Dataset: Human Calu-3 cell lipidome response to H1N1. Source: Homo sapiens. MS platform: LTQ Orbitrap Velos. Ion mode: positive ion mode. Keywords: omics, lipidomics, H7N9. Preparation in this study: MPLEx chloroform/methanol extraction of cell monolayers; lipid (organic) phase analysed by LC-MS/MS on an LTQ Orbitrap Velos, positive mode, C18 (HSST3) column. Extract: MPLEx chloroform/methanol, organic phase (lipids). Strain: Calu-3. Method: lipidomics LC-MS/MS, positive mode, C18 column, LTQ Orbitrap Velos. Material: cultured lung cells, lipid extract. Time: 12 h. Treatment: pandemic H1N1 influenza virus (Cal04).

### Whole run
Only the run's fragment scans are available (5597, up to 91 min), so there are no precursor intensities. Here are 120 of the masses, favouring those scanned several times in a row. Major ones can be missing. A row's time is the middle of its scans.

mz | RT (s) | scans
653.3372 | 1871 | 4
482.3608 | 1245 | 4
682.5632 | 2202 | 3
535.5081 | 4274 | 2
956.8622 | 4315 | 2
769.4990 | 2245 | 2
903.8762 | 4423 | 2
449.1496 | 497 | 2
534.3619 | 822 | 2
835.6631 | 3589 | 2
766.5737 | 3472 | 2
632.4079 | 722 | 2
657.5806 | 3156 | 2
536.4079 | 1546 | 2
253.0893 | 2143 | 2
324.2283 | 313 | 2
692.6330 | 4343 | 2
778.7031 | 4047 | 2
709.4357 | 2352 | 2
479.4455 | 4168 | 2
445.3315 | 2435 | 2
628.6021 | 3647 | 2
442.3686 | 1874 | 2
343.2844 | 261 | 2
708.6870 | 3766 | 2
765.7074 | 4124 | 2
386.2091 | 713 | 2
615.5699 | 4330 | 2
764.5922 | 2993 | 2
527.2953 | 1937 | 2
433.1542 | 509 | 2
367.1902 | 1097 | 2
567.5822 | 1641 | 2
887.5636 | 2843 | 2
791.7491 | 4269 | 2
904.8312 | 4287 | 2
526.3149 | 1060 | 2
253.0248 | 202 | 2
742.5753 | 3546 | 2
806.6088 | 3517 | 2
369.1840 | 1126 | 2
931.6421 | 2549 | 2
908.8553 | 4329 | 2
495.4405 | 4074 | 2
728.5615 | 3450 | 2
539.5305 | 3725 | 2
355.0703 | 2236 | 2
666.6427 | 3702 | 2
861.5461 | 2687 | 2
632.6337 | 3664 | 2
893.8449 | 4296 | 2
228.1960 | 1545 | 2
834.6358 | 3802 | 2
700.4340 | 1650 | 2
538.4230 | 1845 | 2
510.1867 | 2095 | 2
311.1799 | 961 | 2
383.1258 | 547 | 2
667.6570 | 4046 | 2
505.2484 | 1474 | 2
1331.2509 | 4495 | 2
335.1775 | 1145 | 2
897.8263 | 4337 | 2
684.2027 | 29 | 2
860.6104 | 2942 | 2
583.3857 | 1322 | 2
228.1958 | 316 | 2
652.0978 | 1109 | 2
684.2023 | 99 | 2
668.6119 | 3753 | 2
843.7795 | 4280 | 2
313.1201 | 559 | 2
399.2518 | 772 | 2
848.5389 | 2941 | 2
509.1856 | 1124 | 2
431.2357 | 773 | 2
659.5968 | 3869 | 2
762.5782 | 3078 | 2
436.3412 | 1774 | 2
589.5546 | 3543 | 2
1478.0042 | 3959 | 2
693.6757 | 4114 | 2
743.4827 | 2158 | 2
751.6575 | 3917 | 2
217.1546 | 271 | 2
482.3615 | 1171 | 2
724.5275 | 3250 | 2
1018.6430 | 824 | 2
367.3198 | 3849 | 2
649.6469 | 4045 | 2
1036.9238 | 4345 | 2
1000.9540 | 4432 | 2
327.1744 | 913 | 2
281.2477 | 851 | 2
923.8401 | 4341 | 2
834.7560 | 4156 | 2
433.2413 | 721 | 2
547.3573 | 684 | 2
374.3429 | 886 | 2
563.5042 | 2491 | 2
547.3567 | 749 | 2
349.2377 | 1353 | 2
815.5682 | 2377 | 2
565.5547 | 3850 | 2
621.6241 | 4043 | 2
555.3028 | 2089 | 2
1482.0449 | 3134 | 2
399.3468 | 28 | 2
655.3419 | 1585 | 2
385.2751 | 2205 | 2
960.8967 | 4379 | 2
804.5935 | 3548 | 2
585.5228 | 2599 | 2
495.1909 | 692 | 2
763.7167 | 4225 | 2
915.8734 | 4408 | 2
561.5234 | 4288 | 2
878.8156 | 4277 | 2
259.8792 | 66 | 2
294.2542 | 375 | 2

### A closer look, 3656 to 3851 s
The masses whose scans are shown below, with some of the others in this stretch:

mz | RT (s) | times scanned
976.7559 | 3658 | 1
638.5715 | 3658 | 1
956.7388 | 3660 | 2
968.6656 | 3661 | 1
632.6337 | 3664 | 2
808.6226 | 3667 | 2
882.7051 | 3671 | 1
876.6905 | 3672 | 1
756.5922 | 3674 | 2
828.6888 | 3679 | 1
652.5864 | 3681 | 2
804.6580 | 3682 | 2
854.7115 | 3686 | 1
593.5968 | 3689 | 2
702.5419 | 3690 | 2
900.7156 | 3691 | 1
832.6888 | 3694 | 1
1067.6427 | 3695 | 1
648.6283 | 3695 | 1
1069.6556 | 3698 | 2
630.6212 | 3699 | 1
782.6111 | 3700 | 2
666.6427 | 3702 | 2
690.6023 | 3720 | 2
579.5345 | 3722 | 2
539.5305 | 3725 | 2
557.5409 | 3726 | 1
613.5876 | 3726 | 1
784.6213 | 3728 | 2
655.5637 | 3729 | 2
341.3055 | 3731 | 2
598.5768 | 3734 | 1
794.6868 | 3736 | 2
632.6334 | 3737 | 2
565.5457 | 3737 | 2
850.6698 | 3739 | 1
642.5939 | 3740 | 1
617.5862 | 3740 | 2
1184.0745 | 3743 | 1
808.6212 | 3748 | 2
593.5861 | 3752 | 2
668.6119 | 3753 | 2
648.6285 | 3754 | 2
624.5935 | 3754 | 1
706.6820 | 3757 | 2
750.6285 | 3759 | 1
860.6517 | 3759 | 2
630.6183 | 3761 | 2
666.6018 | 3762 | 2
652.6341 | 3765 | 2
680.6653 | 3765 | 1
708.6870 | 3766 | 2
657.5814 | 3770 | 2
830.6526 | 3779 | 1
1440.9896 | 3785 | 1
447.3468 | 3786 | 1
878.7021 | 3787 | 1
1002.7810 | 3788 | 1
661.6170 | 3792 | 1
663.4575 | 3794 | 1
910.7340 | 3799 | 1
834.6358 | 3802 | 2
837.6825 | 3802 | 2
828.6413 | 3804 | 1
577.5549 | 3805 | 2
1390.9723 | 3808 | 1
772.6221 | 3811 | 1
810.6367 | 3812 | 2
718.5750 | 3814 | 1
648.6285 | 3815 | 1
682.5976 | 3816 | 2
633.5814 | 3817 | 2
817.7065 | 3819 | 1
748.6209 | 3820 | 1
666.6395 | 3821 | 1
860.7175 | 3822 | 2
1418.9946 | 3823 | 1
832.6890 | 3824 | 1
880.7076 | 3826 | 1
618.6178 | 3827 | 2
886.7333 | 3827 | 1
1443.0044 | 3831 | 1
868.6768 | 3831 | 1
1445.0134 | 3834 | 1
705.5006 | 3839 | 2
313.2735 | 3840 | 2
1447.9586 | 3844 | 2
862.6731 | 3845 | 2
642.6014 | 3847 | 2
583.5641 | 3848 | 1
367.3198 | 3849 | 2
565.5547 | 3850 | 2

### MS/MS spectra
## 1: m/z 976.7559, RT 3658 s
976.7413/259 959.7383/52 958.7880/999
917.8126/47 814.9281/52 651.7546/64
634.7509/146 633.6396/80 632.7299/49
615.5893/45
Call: Ion formula probably C54H104NO13+. The selected precursor is its M+2 isotope peak.

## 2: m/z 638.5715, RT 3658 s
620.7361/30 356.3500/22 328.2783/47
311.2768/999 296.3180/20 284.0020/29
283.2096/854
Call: The ion is C39H76NO5+. This scan alone may not settle the call. Some main peaks are unassigned, so the spectrum may be mixed.

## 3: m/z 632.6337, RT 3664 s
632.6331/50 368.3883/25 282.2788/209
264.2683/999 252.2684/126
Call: The ion is C42H82NO2+. Class: Sphingolipids.
Fragment ions: 252.2684 C17H34N+; 264.2683 C18H34N+; 282.2788 C18H36NO+; 632.6331 C42H82NO2+ (precursor)

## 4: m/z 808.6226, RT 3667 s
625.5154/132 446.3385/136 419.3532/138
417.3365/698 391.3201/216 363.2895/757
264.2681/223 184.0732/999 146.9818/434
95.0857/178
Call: The ion is C47H87NO7P+. Class: Glycerophospholipids.
Fragment ions: 95.0857 C7H11+; 184.0732 C5H15NO4P+; 264.2681 C18H34N+; 363.2895 C23H39O3+; 391.3201 C25H43O3+; 417.3365 C27H45O3+; 419.3532 C27H47O3+; 446.3385 C24H49NO4P+

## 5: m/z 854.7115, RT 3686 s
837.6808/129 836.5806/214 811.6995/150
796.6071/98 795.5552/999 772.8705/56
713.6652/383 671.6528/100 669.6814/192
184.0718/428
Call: Ion formula probably C47H98N3NaO6P+. Another ion of the same compound would help confirm this.

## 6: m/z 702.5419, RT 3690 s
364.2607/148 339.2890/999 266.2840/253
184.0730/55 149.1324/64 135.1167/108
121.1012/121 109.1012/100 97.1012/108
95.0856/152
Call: Likely formula C39H76NO7P ([M+H]+, ion C39H77NO7P+). Class: Glycerophospholipids.
Fragment ions: 95.0856 C7H11+; 97.1012 C7H13+; 109.1012 C8H13+; 121.1012 C9H13+; 135.1167 C10H15+; 149.1324 C11H17+; 184.0730 C5H15NO4P+; 266.2840 C18H36N+; 339.2890 C21H39O3+; 364.2607 C18H39NO4P+

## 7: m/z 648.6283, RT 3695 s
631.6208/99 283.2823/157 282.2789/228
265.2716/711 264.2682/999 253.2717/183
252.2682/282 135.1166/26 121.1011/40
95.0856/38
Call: Level 3: Cer 18:1;O2/24:1 | C42H81NO3 | [M+H]+. Double-bond positions are not determined.
Fragment ions: 121.1011 C9H13+; 252.2682 C17H34N+; 264.2682 C18H34N+; 282.2789 C18H36NO+

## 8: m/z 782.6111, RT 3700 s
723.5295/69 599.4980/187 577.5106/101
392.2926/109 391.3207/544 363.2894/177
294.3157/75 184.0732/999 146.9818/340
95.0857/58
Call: The ion is C45H85NO7P+. Class: Glycerophospholipids.
Fragment ions: 95.0857 C7H11+; 184.0732 C5H15NO4P+; 294.3157 C20H40N+; 363.2894 C23H39O3+; 391.3207 C25H43O3+; 723.5295 C42H76O7P+

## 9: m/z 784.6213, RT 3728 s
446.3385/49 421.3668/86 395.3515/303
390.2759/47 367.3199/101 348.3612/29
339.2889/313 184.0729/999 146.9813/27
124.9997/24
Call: [M+H]+ of PE O-40:3, C45H86NO7P.
Fragment ions: 184.0729 C5H15NO4P+; 339.2889 C21H39O3+; 367.3199 C23H43O3+; 390.2759 C20H41NO4P+; 395.3515 C25H47O3+; 421.3668 C27H49O3+; 446.3385 C24H49NO4P+

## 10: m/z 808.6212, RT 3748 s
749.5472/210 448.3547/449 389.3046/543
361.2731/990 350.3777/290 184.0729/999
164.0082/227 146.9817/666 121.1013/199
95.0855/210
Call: The ion is C47H87NO7P+. Class: Glycerophospholipids.
Fragment ions: 95.0855 C7H11+; 121.1013 C9H13+; 184.0729 C5H15NO4P+; 350.3777 C24H48N+; 361.2731 C23H37O3+; 389.3046 C25H41O3+; 448.3547 C24H51NO4P+; 749.5472 C44H78O7P+

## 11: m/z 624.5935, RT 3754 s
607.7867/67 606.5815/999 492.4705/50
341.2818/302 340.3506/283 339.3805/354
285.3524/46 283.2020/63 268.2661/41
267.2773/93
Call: The ion is C39H78NO4+. Class: Sphingolipids.
Fragment ions: 606.5815 C39H76NO3+

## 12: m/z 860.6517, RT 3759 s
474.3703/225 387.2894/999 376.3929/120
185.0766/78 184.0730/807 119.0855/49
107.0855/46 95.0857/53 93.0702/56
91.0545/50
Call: The ion is C51H91NO7P+. Class: Glycerophospholipids.
Fragment ions: 91.0545 C7H7+; 93.0702 C7H9+; 95.0857 C7H11+; 107.0855 C8H11+; 119.0855 C9H11+; 184.0730 C5H15NO4P+; 376.3929 C26H50N+; 387.2894 C25H39O3+; 474.3703 C26H53NO4P+

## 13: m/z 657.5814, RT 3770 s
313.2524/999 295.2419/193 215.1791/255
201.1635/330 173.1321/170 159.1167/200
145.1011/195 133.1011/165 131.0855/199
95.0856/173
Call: The ion is C43H77O4+. Class: Glycerolipids.
Fragment ions: 95.0856 C7H11+; 131.0855 C10H11+; 133.1011 C10H13+; 145.1011 C11H13+; 159.1167 C12H15+; 173.1321 C13H17+; 201.1635 C15H21+; 215.1791 C16H23+; 295.2419 C22H31+; 313.2524 C22H33O+

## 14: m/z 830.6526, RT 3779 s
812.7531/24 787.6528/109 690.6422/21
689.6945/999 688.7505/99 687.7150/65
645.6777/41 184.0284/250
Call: Ion formula probably C47H91NO8P+. The selected precursor is its M+2 isotope peak.

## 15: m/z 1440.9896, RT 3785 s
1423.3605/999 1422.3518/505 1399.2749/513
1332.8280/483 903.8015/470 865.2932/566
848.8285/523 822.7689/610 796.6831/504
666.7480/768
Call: Ion formula probably C79H144NO17P2+. Some main peaks are unassigned, so the spectrum may be mixed.

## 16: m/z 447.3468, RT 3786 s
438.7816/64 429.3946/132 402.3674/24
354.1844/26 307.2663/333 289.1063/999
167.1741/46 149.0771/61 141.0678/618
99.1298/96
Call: Ion formula probably C28H47O4+. This scan alone may not settle the call. Some main peaks are unassigned, so the spectrum may be mixed.

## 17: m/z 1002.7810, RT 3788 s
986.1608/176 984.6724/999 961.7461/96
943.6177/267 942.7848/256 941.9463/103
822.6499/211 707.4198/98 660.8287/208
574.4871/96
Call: Ion formula probably C56H108NO13+. This scan alone may not settle the call.

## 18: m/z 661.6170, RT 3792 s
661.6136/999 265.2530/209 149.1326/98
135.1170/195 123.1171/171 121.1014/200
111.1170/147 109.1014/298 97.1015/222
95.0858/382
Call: Ion formula probably C43H81O4+.
Fragment ions: 95.0858 C7H11+; 97.1015 C7H13+; 109.1014 C8H13+; 111.1170 C8H15+; 121.1014 C9H13+; 123.1171 C9H15+; 135.1170 C10H15+; 149.1326 C11H17+; 265.2530 C18H33O+; 661.6136 C43H81O4+ (precursor)

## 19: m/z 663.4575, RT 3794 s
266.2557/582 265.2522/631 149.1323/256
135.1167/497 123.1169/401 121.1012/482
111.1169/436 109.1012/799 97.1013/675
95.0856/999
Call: Low-mass fragments fit 149.1323 C11H17+, 135.1167 C10H15+, 123.1169 C9H15+, 121.1012 C9H13+, 111.1169 C8H15+, 109.1012 C8H13+, 97.1013 C7H13+, 95.0856 C7H11+.

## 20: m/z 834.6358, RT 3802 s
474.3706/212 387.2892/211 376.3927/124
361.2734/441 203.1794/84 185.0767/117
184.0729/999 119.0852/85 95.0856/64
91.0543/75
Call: Ion formula probably C49H89NO7P+.
Fragment ions: 91.0543 C7H7+; 95.0856 C7H11+; 119.0852 C9H11+; 184.0729 C5H15NO4P+; 203.1794 C15H23+; 361.2734 C23H37O3+; 376.3927 C26H50N+; 387.2892 C25H39O3+; 474.3706 C26H53NO4P+

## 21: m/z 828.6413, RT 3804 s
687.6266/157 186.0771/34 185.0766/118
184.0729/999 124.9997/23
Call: The ion is C47H91NO8P+. Class: Glycerophospholipids.
Fragment ions: 184.0729 C5H15NO4P+; 687.6266 C45H83O4+

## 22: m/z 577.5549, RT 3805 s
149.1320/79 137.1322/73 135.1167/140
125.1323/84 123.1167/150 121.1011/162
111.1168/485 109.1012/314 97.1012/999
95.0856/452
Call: Ion formula probably C38H73O3+. Another ion of the same compound would help confirm this.
Fragment ions: 95.0856 C7H11+; 97.1012 C7H13+; 109.1012 C8H13+; 111.1168 C8H15+; 121.1011 C9H13+; 123.1167 C9H15+; 125.1323 C9H17+; 135.1167 C10H15+; 137.1322 C10H17+; 149.1320 C11H17+

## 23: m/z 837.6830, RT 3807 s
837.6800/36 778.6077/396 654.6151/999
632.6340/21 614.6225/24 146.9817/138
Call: Probably SM 42:1;O2, C47H95N2O6P, as [M+Na]+.
Fragment ions: 146.9817 C2H5NaO4P+; 778.6077 C44H86NNaO6P+; 837.6800 C47H95N2NaO6P+ (precursor)

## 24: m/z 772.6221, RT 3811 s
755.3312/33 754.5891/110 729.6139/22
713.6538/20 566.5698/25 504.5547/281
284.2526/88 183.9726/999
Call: Ion formula probably C44H87NO7P+.

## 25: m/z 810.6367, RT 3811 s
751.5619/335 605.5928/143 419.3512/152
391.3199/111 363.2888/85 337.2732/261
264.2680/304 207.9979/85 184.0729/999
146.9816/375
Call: A weak lead: PE 42:2, C47H90NO8P, [M+H-H2O]+. This scan alone may not settle the call.
Fragment ions: 184.0729 C5H15NO4P+; 264.2680 C18H34N+; 337.2732 C21H37O3+; 363.2888 C23H39O3+; 391.3199 C25H43O3+; 419.3512 C27H47O3+; 605.5928 C43H75N+•; 751.5619 C44H80O7P+

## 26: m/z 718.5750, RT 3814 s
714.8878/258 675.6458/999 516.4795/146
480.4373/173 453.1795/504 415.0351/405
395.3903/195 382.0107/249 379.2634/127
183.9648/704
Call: Ion formula probably C40H81NO7P+. This scan alone may not settle the call.

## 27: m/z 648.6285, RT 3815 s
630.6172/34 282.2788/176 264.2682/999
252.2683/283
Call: [M+H]+ of Cer 18:1;O2/24:1, C42H81NO3 (rule-based lipid annotation).
Fragment ions: 252.2683 C17H34N+; 264.2682 C18H34N+; 282.2788 C18H36NO+

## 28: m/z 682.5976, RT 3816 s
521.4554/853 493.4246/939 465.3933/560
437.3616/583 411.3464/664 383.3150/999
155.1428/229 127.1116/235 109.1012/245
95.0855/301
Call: [M+NH4]+ of TG 38:1, C41H76O6 (rule-based lipid annotation).
Fragment ions: 95.0855 C7H11+; 109.1012 C8H13+; 127.1116 C8H15O+; 155.1428 C10H19O+; 383.3150 C23H43O4+; 411.3464 C25H47O4+; 437.3616 C27H49O4+; 465.3933 C29H53O4+; 493.4246 C31H57O4+; 521.4554 C33H61O4+

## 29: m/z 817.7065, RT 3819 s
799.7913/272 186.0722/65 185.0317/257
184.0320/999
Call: Ion formula probably C47H96N2O6P+. The selected precursor is its M+2 isotope peak.

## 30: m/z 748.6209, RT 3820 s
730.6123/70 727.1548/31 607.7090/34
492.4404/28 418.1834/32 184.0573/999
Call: Ion formula probably C42H87NO7P+.

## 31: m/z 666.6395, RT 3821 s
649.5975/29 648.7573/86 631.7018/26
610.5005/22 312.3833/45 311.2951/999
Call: Ion formula probably C42H84NO4+. Class: Fatty Acyls.
Possible structures for C42H84NO4 [M]+ (probability): dimethylbis[2-(octadecanoyloxy)ethyl]azanium, CCCCCCCCCCCCCCCCCC(=O)OCC[N+](C)(C)CCOC(=O)CCCCCCCCCCCCCCCCC, p=22%; none of these, p=78%
Fragment ions: 311.2951 C20H39O2+

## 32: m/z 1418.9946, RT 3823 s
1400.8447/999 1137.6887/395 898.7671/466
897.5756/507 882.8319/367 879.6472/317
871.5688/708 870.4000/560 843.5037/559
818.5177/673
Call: Ion formula probably C77H144NO17P2+. The selected precursor is its M+2 isotope peak.

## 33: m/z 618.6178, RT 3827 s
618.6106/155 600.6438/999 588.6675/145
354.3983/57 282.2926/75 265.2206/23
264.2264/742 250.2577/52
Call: The ion is C41H80NO2+. This scan alone may not settle the call. Some main peaks are unassigned, so the spectrum may be mixed.

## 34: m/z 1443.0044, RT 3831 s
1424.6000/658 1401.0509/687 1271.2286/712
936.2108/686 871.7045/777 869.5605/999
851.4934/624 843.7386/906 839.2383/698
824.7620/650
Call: Ion formula probably C79H146NO17P2+. Some main peaks are unassigned, so the spectrum may be mixed.

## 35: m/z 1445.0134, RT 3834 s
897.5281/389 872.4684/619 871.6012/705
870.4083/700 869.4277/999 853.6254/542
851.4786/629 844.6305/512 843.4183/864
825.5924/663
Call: Ion formula probably C79H146NO17P2+. The selected precursor is its M+2 isotope peak.

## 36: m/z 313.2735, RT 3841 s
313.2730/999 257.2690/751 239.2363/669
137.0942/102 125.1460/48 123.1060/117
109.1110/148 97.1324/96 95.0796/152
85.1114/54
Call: The ion is C19H37O3+. This scan alone may not settle the call.

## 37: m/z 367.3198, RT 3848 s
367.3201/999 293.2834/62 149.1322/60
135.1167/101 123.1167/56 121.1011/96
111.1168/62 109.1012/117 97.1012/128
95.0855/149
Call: [M+H-H2O]+ of MG 20:1, C23H44O4.
Fragment ions: 95.0855 C7H11+; 97.1012 C7H13+; 109.1012 C8H13+; 111.1168 C8H15+; 121.1011 C9H13+; 123.1167 C9H15+; 135.1167 C10H15+; 149.1322 C11H17+; 293.2834 C20H37O+; 367.3201 C23H43O3+ (precursor)

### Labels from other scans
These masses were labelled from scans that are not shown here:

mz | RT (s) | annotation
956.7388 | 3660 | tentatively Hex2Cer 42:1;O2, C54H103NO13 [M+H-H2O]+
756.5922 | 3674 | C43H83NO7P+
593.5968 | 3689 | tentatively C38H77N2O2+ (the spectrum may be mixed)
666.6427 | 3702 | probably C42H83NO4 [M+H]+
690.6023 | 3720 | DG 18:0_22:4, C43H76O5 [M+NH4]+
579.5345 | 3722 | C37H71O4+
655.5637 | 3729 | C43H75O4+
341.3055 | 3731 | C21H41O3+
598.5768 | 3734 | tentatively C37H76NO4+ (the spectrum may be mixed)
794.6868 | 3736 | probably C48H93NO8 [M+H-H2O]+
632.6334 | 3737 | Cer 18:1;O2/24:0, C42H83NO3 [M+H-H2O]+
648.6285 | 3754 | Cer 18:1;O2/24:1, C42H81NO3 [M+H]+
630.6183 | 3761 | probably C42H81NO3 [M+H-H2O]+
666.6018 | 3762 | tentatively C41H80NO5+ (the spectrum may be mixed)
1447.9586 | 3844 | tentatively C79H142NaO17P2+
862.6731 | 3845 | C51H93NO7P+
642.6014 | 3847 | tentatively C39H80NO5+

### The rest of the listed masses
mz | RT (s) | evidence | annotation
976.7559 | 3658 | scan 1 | perhaps an isotope peak of C54H104NO13+
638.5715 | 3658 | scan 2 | probably C39H76NO5+ (the spectrum may be mixed)
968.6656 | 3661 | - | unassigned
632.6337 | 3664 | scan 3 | C42H82NO2+
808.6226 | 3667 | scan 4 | C47H87NO7P+
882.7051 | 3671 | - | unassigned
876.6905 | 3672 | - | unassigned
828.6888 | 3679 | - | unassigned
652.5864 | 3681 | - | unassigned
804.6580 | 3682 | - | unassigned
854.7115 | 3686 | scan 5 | tentatively C47H98N3NaO6P+
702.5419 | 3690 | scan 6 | probably C39H76NO7P [M+H]+
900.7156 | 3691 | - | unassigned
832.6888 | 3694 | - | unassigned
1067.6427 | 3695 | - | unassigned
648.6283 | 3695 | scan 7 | Cer 18:1;O2/24:1, C42H81NO3 [M+H]+
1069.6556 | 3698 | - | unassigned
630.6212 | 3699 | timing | probably [M+H-2H2O]+ of the molecule that gives 666.6427 (C42H83NO4)
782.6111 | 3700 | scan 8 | C45H85NO7P+
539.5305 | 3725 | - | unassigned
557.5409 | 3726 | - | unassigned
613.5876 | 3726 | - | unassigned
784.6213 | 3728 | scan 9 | PE O-40:3, C45H86NO7P [M+H]+
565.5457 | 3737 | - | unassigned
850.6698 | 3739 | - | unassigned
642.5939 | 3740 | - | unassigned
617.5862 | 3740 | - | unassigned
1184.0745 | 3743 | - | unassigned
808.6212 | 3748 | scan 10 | C47H87NO7P+
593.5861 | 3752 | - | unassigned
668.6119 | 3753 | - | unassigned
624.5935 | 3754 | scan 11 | C39H78NO4+
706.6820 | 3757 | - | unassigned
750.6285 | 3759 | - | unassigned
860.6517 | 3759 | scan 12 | C51H91NO7P+
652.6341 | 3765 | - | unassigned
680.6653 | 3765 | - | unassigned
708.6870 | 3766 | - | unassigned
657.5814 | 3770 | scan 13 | C43H77O4+
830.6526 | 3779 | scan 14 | perhaps an isotope peak of C47H91NO8P+
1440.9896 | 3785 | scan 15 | tentatively C79H144NO17P2+ (the spectrum may be mixed)
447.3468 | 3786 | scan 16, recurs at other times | tentatively C28H47O4+ (the spectrum may be mixed) (perhaps background, or a peak's tail)
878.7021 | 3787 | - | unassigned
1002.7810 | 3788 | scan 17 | tentatively C56H108NO13+
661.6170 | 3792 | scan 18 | tentatively C43H81O4+
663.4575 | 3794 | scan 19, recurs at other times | unassigned (perhaps background, or a peak's tail)
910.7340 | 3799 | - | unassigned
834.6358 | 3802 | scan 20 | tentatively C49H89NO7P+
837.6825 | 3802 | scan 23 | likely SM 42:1;O2, C47H95N2O6P [M+Na]+
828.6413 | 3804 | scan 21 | C47H91NO8P+
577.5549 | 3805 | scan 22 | tentatively C38H73O3+
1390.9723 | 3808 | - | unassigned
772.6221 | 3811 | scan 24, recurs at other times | tentatively C44H87NO7P+ (perhaps background, or a peak's tail)
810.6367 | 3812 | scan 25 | tentatively PE 42:2, C47H90NO8P [M+H-H2O]+
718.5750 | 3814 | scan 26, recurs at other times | tentatively C40H81NO7P+ (perhaps background, or a peak's tail)
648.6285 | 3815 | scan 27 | Cer 18:1;O2/24:1, C42H81NO3 [M+H]+
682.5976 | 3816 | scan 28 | TG 38:1, C41H76O6 [M+NH4]+
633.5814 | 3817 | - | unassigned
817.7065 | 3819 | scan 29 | perhaps an isotope peak of C47H96N2O6P+
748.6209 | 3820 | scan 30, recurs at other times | tentatively C42H87NO7P+ (perhaps background, or a peak's tail)
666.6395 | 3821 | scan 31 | tentatively C42H84NO4+
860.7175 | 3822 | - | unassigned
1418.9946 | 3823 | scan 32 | perhaps an isotope peak of C77H144NO17P2+
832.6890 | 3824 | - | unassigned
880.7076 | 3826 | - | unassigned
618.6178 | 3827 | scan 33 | probably C41H80NO2+ (the spectrum may be mixed)
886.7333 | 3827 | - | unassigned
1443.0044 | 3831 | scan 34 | tentatively C79H146NO17P2+ (the spectrum may be mixed)
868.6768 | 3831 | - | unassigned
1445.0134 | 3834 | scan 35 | perhaps an isotope peak of C79H146NO17P2+
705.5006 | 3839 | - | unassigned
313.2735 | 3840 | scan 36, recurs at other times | probably C19H37O3+ (perhaps background, or a peak's tail)
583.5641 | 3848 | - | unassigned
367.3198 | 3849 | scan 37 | MG 20:1, C23H44O4 [M+H-H2O]+
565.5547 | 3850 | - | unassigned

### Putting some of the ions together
- At 3702 s, 2 masses probably come from one molecule, C42H83NO4: 666.6427 [M+H]+ and 630.6212 [M+H-2H2O]+.